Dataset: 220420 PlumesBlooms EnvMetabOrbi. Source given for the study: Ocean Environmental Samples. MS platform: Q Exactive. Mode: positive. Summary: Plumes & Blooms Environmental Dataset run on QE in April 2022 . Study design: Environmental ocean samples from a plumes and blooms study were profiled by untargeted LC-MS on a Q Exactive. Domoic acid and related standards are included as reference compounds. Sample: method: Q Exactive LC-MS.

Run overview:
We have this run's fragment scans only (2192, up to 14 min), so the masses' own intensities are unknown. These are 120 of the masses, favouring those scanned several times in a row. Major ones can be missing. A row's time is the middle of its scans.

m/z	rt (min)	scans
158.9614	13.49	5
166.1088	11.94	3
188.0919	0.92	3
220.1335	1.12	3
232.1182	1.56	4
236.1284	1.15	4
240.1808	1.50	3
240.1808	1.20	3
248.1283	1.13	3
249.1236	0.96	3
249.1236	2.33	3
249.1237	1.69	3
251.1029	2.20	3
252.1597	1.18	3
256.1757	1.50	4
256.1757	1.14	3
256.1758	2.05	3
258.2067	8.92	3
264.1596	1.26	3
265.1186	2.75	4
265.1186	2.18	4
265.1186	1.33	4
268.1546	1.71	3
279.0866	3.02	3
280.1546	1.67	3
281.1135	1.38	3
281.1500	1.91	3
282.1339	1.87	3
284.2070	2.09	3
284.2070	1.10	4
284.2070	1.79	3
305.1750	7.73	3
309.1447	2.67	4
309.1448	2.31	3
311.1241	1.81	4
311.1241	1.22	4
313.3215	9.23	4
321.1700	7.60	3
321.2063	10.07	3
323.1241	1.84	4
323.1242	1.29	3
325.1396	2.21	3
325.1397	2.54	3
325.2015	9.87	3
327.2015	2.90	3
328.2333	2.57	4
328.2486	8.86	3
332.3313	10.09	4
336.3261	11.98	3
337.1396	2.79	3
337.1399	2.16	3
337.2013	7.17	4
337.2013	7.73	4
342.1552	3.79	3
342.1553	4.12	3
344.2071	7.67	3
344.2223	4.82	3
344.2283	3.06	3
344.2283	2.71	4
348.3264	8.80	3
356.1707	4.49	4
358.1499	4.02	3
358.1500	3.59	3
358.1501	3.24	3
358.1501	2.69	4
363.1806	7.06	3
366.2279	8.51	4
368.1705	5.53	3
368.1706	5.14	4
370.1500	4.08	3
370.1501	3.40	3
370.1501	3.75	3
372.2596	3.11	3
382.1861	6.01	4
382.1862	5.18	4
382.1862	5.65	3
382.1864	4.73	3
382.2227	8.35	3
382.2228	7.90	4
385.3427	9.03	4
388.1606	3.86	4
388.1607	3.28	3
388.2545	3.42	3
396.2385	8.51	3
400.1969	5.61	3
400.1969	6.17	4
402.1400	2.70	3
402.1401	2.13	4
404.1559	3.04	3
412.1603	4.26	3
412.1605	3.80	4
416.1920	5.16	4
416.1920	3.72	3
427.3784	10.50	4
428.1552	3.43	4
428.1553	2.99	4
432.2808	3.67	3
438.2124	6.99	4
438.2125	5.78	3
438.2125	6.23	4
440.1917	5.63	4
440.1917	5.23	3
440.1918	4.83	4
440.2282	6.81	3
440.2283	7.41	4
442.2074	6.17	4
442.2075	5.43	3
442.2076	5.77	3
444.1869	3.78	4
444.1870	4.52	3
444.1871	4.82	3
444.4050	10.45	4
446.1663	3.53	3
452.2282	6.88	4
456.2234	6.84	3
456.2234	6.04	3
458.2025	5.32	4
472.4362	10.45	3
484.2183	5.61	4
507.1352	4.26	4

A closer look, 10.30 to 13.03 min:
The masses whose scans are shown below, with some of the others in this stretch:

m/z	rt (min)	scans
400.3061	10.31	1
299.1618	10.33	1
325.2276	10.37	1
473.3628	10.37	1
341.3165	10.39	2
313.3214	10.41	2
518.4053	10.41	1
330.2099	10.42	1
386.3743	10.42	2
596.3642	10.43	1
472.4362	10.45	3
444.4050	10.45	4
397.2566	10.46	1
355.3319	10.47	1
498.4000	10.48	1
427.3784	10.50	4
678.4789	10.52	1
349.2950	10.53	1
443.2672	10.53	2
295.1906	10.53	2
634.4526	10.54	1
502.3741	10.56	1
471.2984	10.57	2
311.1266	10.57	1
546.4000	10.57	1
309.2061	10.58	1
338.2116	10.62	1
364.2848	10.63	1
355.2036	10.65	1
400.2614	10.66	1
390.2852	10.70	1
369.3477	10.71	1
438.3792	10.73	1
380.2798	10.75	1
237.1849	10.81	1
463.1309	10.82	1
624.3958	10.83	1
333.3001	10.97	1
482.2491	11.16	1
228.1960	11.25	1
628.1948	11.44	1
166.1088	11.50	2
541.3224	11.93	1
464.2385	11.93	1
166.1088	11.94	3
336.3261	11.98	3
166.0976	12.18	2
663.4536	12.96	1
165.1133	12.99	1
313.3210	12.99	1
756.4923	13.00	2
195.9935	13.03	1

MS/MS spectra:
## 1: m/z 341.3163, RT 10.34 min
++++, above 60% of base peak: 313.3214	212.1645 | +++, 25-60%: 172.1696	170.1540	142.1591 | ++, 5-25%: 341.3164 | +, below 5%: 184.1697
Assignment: The ion is C20H41N2O2+.
Assigned peaks:
341.3164 = precursor
313.3214 = C19H41N2O+ loss of CO
212.1645 = C12H22NO2+
184.1697 = C11H22NO+
172.1696 = C10H22NO+
170.1540 = C10H20NO+
142.1591 = C9H20N+

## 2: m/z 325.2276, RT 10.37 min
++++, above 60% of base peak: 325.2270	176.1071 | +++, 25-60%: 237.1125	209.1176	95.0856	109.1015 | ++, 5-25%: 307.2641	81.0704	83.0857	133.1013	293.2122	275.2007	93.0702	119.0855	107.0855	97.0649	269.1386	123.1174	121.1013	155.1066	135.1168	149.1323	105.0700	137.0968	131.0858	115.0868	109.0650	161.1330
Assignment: Small ions: 161.1330 C12H17+, 149.1323 C11H17+, 137.0968 C9H13O+, 135.1168 C10H15+, 133.1013 C10H13+, 131.0858 C10H11+, 123.1174 C9H15+, 121.1013 C9H13+, 119.0855 C9H11+, 115.0868 C5H11N2O+, 109.1015 C8H13+, 109.0650 C7H9O+, 107.0855 C8H11+, 105.0700 C8H9+, 97.0649 C6H9O+, 95.0856 C7H11+, 93.0702 C7H9+, 83.0857 C6H11+, 81.0704 C6H9+.

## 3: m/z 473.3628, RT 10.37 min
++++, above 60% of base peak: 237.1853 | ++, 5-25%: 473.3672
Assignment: The ion is C30H49O4+.
Assigned peaks:
473.3672 = precursor
237.1853 = C15H25O2+

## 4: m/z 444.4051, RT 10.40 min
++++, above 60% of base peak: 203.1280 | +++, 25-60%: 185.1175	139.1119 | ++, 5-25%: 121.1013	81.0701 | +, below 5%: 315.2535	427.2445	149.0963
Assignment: Ion C26H54NO4+, likely [M+NH4]+ of C26H50O4; structure open. Class: Fatty Acyls.
Assigned peaks:
315.2535 = C18H35O4+
203.1280 = C10H19O4+
185.1175 = C10H17O3+
139.1119 = C9H15O+
121.1013 = C9H13+
81.0701 = C6H9+
Structure candidates for C26H50O4 [M+NH4]+, most likely first:
bis (2ethylhexyl) sebacate, CCCCC(CC)COC(=O)CCCCCCCCC(=O)OCC(CC)CCCC, p=0.22
Dioctyl sebacate, CCCCCCCCOC(=O)CCCCCCCCC(=O)OCCCCCCCC, p=0.08
other, p=0.70

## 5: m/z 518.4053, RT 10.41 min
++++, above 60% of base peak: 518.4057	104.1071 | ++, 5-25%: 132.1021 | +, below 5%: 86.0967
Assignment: The ion is C28H56NO7+.
Assigned peaks:
518.4057 = precursor
132.1021 = C6H14NO2+
104.1071 = C5H14NO+

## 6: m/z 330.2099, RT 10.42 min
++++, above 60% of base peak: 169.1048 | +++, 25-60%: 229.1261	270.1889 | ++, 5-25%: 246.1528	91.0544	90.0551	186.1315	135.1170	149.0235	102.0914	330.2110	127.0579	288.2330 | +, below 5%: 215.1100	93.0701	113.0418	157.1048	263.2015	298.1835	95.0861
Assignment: Ion C17H32NO3S+, likely [M+H]+ of C17H31NO3S; structure open.
Assigned peaks:
330.2110 = precursor
270.1889 = C15H28NOS+ loss of C2H4O2
246.1528 = C12H24NO2S+ loss of C5H8O
229.1261 = C12H21O2S+
215.1100 = C11H19O2S+
186.1315 = C10H20NS+
169.1048 = C10H17S+
135.1170 = C10H15+
127.0579 = C7H11S+
102.0914 = C5H12NO+
93.0701 = C7H9+
91.0544 = C7H7+
90.0551 = C3H8NO2+

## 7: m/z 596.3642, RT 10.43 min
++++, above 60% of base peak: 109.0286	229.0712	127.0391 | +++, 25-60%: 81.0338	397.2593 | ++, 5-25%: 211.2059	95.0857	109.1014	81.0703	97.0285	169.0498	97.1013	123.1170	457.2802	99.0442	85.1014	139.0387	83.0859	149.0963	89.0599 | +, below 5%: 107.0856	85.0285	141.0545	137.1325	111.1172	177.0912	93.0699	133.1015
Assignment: Ion C28H54NO12+, likely [M+NH4]+ of C28H50O12; structure open. Class: Saccharolipids.
Assigned peaks:
229.0712 = C10H13O6+
211.2059 = C14H27O+
177.0912 = C11H13O2+
169.0498 = C8H9O4+
149.0963 = C10H13O+
141.0545 = C7H9O3+
139.0387 = C7H7O3+
137.1325 = C10H17+
127.0391 = C6H7O3+
123.1170 = C9H15+
111.1172 = C8H15+
109.1014 = C8H13+
109.0286 = C6H5O2+
107.0856 = C8H11+
99.0442 = C5H7O2+
97.1013 = C7H13+
97.0285 = C5H5O2+
95.0857 = C7H11+
89.0599 = C4H9O2+
85.1014 = C6H13+
85.0285 = C4H5O2+
83.0859 = C6H11+
81.0703 = C6H9+
81.0338 = C5H5O+
Structure candidates for C28H50O12 [M+NH4]+, most likely first:
Ustilipid F3, CCCCCCCCCCCCCC(=O)OC1C(OC(C)=O)C(CO)OC(OCC(O)C(O)CO)C1OC(C)=O, p=0.07
CCCCCCCCCCCCCC(=O)OC1C(O)C(COC(C)=O)OC(OCC(O)C(O)CO)C1OC(C)=O (in silico), p=0.03
other, p=0.90

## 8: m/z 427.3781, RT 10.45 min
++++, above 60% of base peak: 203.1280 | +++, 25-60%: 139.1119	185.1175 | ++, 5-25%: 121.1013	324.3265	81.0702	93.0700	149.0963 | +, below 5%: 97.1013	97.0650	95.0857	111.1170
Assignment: Elutes with scan 4, and together they fit one molecule, C26H50O4, as [M+NH4]+ there and [M+H]+ here. So this ion is probably C26H51O4+.
Assigned peaks:
203.1280 = C10H19O4+
185.1175 = C10H17O3+
149.0963 = C10H13O+
139.1119 = C9H15O+
121.1013 = C9H13+
97.1013 = C7H13+
97.0650 = C6H9O+
93.0700 = C7H9+
81.0702 = C6H9+
Structure candidates for C26H50O4 [M+H]+, most likely first:
bis (2ethylhexyl) sebacate, CCCCC(CC)COC(=O)CCCCCCCCC(=O)OCC(CC)CCCC, p=0.23
Dioctyl sebacate, CCCCCCCCOC(=O)CCCCCCCCC(=O)OCCCCCCCC, p=0.09
10-O-(2-ethylhexyl) 1-O-octyl decanedioate, CCCCCCCCOC(=O)CCCCCCCCC(=O)OCC(CC)CCCC, p=0.05
bis(6-methylheptyl) decanedioate, CC(C)CCCCCOC(=O)CCCCCCCCC(=O)OCCCCCC(C)C, p=0.04
other, p=0.59

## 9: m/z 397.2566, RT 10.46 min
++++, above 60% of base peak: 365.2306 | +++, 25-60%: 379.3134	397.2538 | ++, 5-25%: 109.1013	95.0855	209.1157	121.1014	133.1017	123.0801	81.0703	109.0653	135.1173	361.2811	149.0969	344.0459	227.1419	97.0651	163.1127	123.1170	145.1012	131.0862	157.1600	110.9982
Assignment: Precursor loses CH4O to 365.2306. Small ions: 145.1012 C11H13+, 135.1173 C10H15+, 133.1017 C10H13+, 131.0862 C10H11+, 123.1170 C9H15+, 123.0801 C8H11O+, 121.1014 C9H13+, 109.1013 C8H13+, 109.0653 C7H9O+, 97.0651 C6H9O+, 95.0855 C7H11+, 81.0703 C6H9+.

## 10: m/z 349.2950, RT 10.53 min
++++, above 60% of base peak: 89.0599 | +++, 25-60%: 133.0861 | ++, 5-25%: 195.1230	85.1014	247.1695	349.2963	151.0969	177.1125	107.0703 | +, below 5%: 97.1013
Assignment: Ion C19H41O5+, likely [M+H]+ of C19H40O5; structure open. Class: Organooxygen compounds.
Assigned peaks:
349.2963 = precursor
195.1230 = C8H19O5+
151.0969 = C6H15O4+
107.0703 = C4H11O3+
85.1014 = C6H13+
Structure candidates for C19H40O5 [M+H]+, most likely first:
2-[2-[2-(2-undecoxyethoxy)ethoxy]ethoxy]ethanol, CCCCCCCCCCCOCCOCCOCCOCCO, p=0.43
2-[2-[2-[2-(3-methyldecoxy)ethoxy]ethoxy]ethoxy]ethanol, CCCCCCCC(C)CCOCCOCCOCCOCCO, p=0.06
2-[2-[2-[2-(2-methyldecoxy)ethoxy]ethoxy]ethoxy]ethanol, CCCCCCCCC(C)COCCOCCOCCOCCO, p=0.05
2-[2-[2-[2-(9-methyldecoxy)ethoxy]ethoxy]ethoxy]ethanol, CC(C)CCCCCCCCOCCOCCOCCOCCO, p=0.04
2-[2-[2-[2-(4-methyldecoxy)ethoxy]ethoxy]ethoxy]ethanol, CCCCCCC(C)CCCOCCOCCOCCOCCO, p=0.03
other, p=0.39

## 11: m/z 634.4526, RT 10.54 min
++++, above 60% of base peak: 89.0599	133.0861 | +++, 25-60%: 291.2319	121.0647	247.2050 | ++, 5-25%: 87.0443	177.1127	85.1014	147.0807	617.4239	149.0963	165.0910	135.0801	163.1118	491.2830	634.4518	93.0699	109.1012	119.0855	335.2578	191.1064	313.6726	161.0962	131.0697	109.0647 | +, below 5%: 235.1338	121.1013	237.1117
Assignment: C33H60O10, [M+NH4]+: Nonoxynol-9 or an isomer (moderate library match). CCCCCCCCCc1ccc(OCCOCCOCCOCCOCCOCCOCCOCCOCCO)cc1. (Phenol ethers).
Assigned peaks:
634.4518 = precursor
335.2578 = C21H35O3+
291.2319 = C19H31O2+
191.1064 = C12H15O2+
177.1127 = C8H17O4+
165.0910 = C10H13O2+
163.1118 = C11H15O+
149.0963 = C10H13O+
147.0807 = C10H11O+
135.0801 = C9H11O+
133.0861 = C6H13O3+
131.0697 = C6H11O3+
121.0647 = C8H9O+
119.0855 = C9H11+
93.0699 = C7H9+
89.0599 = C4H9O2+
87.0443 = C4H7O2+
85.1014 = C6H13+

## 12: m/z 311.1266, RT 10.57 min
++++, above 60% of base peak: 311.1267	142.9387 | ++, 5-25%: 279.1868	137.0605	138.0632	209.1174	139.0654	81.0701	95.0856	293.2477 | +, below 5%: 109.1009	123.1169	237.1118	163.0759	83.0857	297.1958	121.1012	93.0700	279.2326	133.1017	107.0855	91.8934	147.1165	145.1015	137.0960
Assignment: Small ions: 123.1169 C9H15+, 109.1009 C8H13+, 95.0856 C7H11+, 81.0701 C6H9+.

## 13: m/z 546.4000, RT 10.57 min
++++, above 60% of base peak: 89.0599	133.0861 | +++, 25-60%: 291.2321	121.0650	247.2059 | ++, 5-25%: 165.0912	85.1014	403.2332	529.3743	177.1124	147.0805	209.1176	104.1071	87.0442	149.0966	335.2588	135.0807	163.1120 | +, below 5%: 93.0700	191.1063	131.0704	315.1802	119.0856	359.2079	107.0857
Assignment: The ion is C29H56NO8+. Class: Benzene and substituted derivatives.
Assigned peaks:
529.3743 = C29H53O8+ loss of NH3
403.2332 = C20H35O8+
291.2321 = C19H31O2+
247.2059 = C17H27O+
209.1176 = C12H17O3+
191.1063 = C12H15O2+
165.0912 = C10H13O2+
163.1120 = C11H15O+
149.0966 = C10H13O+
147.0805 = C10H11O+
135.0807 = C9H11O+
121.0650 = C8H9O+
93.0700 = C7H9+
87.0442 = C4H7O2+
85.1014 = C6H13+

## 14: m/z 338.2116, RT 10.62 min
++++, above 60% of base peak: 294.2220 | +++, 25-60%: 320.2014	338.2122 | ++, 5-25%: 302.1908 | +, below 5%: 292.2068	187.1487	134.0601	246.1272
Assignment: The ion is C22H28NO2+.
Assigned peaks:
338.2122 = precursor
320.2014 = C22H26NO+ loss of H2O
302.1908 = C22H24N+ loss of 2 H2O
294.2220 = C21H28N+ loss of CO2
292.2068 = C21H26N+ loss of CH2O2
187.1487 = C14H19+
134.0601 = C8H8NO+

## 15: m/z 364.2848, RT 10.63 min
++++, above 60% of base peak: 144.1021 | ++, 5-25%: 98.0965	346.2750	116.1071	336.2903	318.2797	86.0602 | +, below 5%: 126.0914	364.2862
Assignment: The ion is C22H38NO3+.
Assigned peaks:
364.2862 = precursor
346.2750 = C22H36NO2+ loss of H2O
336.2903 = C21H38NO2+ loss of CO
318.2797 = C21H36NO+ loss of CH2O2
144.1021 = C7H14NO2+
126.0914 = C7H12NO+
116.1071 = C6H14NO+
98.0965 = C6H12N+
86.0602 = C4H8NO+

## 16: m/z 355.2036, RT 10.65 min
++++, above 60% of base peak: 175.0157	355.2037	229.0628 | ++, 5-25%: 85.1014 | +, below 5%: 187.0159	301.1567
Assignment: Ion C19H32O4P+, likely [M+H]+ of C19H31O4P; structure open. Class: Organic phosphoric acids and derivatives.
Assigned peaks:
355.2037 = precursor
301.1567 = C15H26O4P+ loss of C4H6
229.0628 = C10H14O4P+
187.0159 = C7H8O4P+
175.0157 = C6H8O4P+
85.1014 = C6H13+

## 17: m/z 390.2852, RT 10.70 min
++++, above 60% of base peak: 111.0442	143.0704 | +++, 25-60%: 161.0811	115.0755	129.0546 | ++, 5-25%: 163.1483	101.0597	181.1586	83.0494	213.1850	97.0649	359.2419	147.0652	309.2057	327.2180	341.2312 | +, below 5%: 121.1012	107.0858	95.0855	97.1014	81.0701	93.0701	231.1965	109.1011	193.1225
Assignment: Ion C20H40NO6+, likely [M+NH4]+ of C20H36O6; structure open. Class: Fatty Acyls.
Assigned peaks:
327.2180 = C18H31O5+
309.2057 = C18H29O4+
213.1850 = C13H25O2+
181.1586 = C12H21O+
163.1483 = C12H19+
161.0811 = C7H13O4+
147.0652 = C6H11O4+
143.0704 = C7H11O3+
129.0546 = C6H9O3+
121.1012 = C9H13+
115.0755 = C6H11O2+
111.0442 = C6H7O2+
107.0858 = C8H11+
101.0597 = C5H9O2+
97.1014 = C7H13+
97.0649 = C6H9O+
95.0855 = C7H11+
83.0494 = C5H7O+

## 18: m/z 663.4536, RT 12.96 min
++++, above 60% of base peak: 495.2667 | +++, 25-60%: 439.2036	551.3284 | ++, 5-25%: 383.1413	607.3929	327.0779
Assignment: Likely Tris(2,4-di-tert-butylphenyl)phosphate, CC(C)(C)c1ccc(OP(=O)(Oc2ccc(C(C)(C)C)cc2C(C)(C)C)Oc2ccc(C(C)(C)C)cc2C(C)(C)C)c(C(C)(C)C)c1 (C42H63O4P, [M+H]+). Class: Organic phosphoric acids and derivatives.
Assigned peaks:
607.3929 = C38H56O4P+ loss of C4H8
551.3284 = C34H48O4P+
495.2667 = C30H40O4P+
439.2036 = C26H32O4P+
383.1413 = C22H24O4P+
327.0779 = C18H16O4P+
Structure candidates for C42H63O4P [M+H]+, most likely first:
Tris(2,4-di-tert-butylphenyl)phosphate, CC(C)(C)c1ccc(OP(=O)(Oc2ccc(C(C)(C)C)cc2C(C)(C)C)Oc2ccc(C(C)(C)C)cc2C(C)(C)C)c(C(C)(C)C)c1, p=0.77
tris(3,5-ditert-butylphenyl) phosphate, CC(C)(C)c1cc(OP(=O)(Oc2cc(C(C)(C)C)cc(C(C)(C)C)c2)Oc2cc(C(C)(C)C)cc(C(C)(C)C)c2)cc(C(C)(C)C)c1, p=0.04
other, p=0.19

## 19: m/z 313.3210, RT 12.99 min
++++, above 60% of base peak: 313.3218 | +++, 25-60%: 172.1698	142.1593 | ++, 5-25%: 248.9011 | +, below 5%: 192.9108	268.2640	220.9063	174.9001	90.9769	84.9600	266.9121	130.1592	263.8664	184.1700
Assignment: Ion C19H41N2O+, likely [M+H]+ of C19H40N2O; structure open. This scan alone may not settle the call.
Assigned peaks:
313.3218 = precursor
268.2640 = C17H34NO+ loss of C2H7N
172.1698 = C10H22NO+
142.1593 = C9H20N+

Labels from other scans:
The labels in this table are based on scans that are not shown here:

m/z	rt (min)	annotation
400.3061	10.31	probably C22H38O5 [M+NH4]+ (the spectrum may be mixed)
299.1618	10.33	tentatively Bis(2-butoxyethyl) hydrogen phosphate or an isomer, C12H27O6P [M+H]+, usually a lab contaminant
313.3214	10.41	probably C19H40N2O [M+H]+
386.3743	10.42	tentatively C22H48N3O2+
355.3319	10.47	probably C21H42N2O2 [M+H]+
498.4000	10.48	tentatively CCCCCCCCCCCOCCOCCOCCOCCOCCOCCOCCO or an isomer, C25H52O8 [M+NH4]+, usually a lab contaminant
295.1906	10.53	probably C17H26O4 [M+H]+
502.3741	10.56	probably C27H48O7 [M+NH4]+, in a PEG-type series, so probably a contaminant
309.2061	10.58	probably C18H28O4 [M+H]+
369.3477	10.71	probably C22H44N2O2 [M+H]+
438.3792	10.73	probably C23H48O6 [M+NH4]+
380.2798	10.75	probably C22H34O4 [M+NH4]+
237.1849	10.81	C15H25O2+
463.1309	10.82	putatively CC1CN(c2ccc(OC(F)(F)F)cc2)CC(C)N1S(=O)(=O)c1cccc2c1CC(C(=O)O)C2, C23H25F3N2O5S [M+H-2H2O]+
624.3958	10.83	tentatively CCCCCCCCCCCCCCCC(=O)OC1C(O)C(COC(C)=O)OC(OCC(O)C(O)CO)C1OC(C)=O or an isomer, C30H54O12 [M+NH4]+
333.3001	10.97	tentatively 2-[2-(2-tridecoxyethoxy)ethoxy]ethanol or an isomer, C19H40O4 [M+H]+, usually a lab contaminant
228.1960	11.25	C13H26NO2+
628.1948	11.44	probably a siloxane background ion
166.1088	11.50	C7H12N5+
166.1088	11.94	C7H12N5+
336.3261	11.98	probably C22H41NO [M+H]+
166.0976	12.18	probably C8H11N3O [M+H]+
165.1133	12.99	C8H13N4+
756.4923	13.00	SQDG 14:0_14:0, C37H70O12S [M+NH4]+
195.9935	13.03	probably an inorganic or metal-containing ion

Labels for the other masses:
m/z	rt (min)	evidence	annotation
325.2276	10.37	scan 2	unknown
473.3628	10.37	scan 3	C30H49O4+
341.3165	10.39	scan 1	C20H41N2O2+
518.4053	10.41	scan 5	C28H56NO7+
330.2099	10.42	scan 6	probably C17H31NO3S [M+H]+
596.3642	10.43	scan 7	probably C28H50O12 [M+NH4]+
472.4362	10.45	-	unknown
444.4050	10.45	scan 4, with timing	probably [M+NH4]+ of the molecule that gives 427.3784 (C26H50O4)
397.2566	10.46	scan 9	unknown
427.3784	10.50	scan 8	probably C26H50O4 [M+H]+
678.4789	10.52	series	probably an ethoxylated polymer, in a series with steps of C2H4O
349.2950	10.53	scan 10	probably C19H40O5 [M+H]+
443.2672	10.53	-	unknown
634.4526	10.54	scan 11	tentatively Nonoxynol-9 or an isomer, C33H60O10 [M+NH4]+, usually a lab contaminant
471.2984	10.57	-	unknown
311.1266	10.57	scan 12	unknown
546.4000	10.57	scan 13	C29H56NO8+, in a PEG-type series, so probably a contaminant
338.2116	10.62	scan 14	C22H28NO2+
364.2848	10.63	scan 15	C22H38NO3+
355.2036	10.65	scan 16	probably C19H31O4P [M+H]+
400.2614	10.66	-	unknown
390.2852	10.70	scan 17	probably C20H36O6 [M+NH4]+
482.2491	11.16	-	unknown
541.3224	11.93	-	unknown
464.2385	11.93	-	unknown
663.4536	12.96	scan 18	likely Tris(2,4-di-tert-butylphenyl)phosphate, C42H63O4P [M+H]+, usually a lab contaminant
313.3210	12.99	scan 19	probably C19H40N2O [M+H]+

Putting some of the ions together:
- At 10.50 min, 2 masses probably come from one molecule, C26H50O4: 427.3784 [M+H]+ and 444.4050 [M+NH4]+.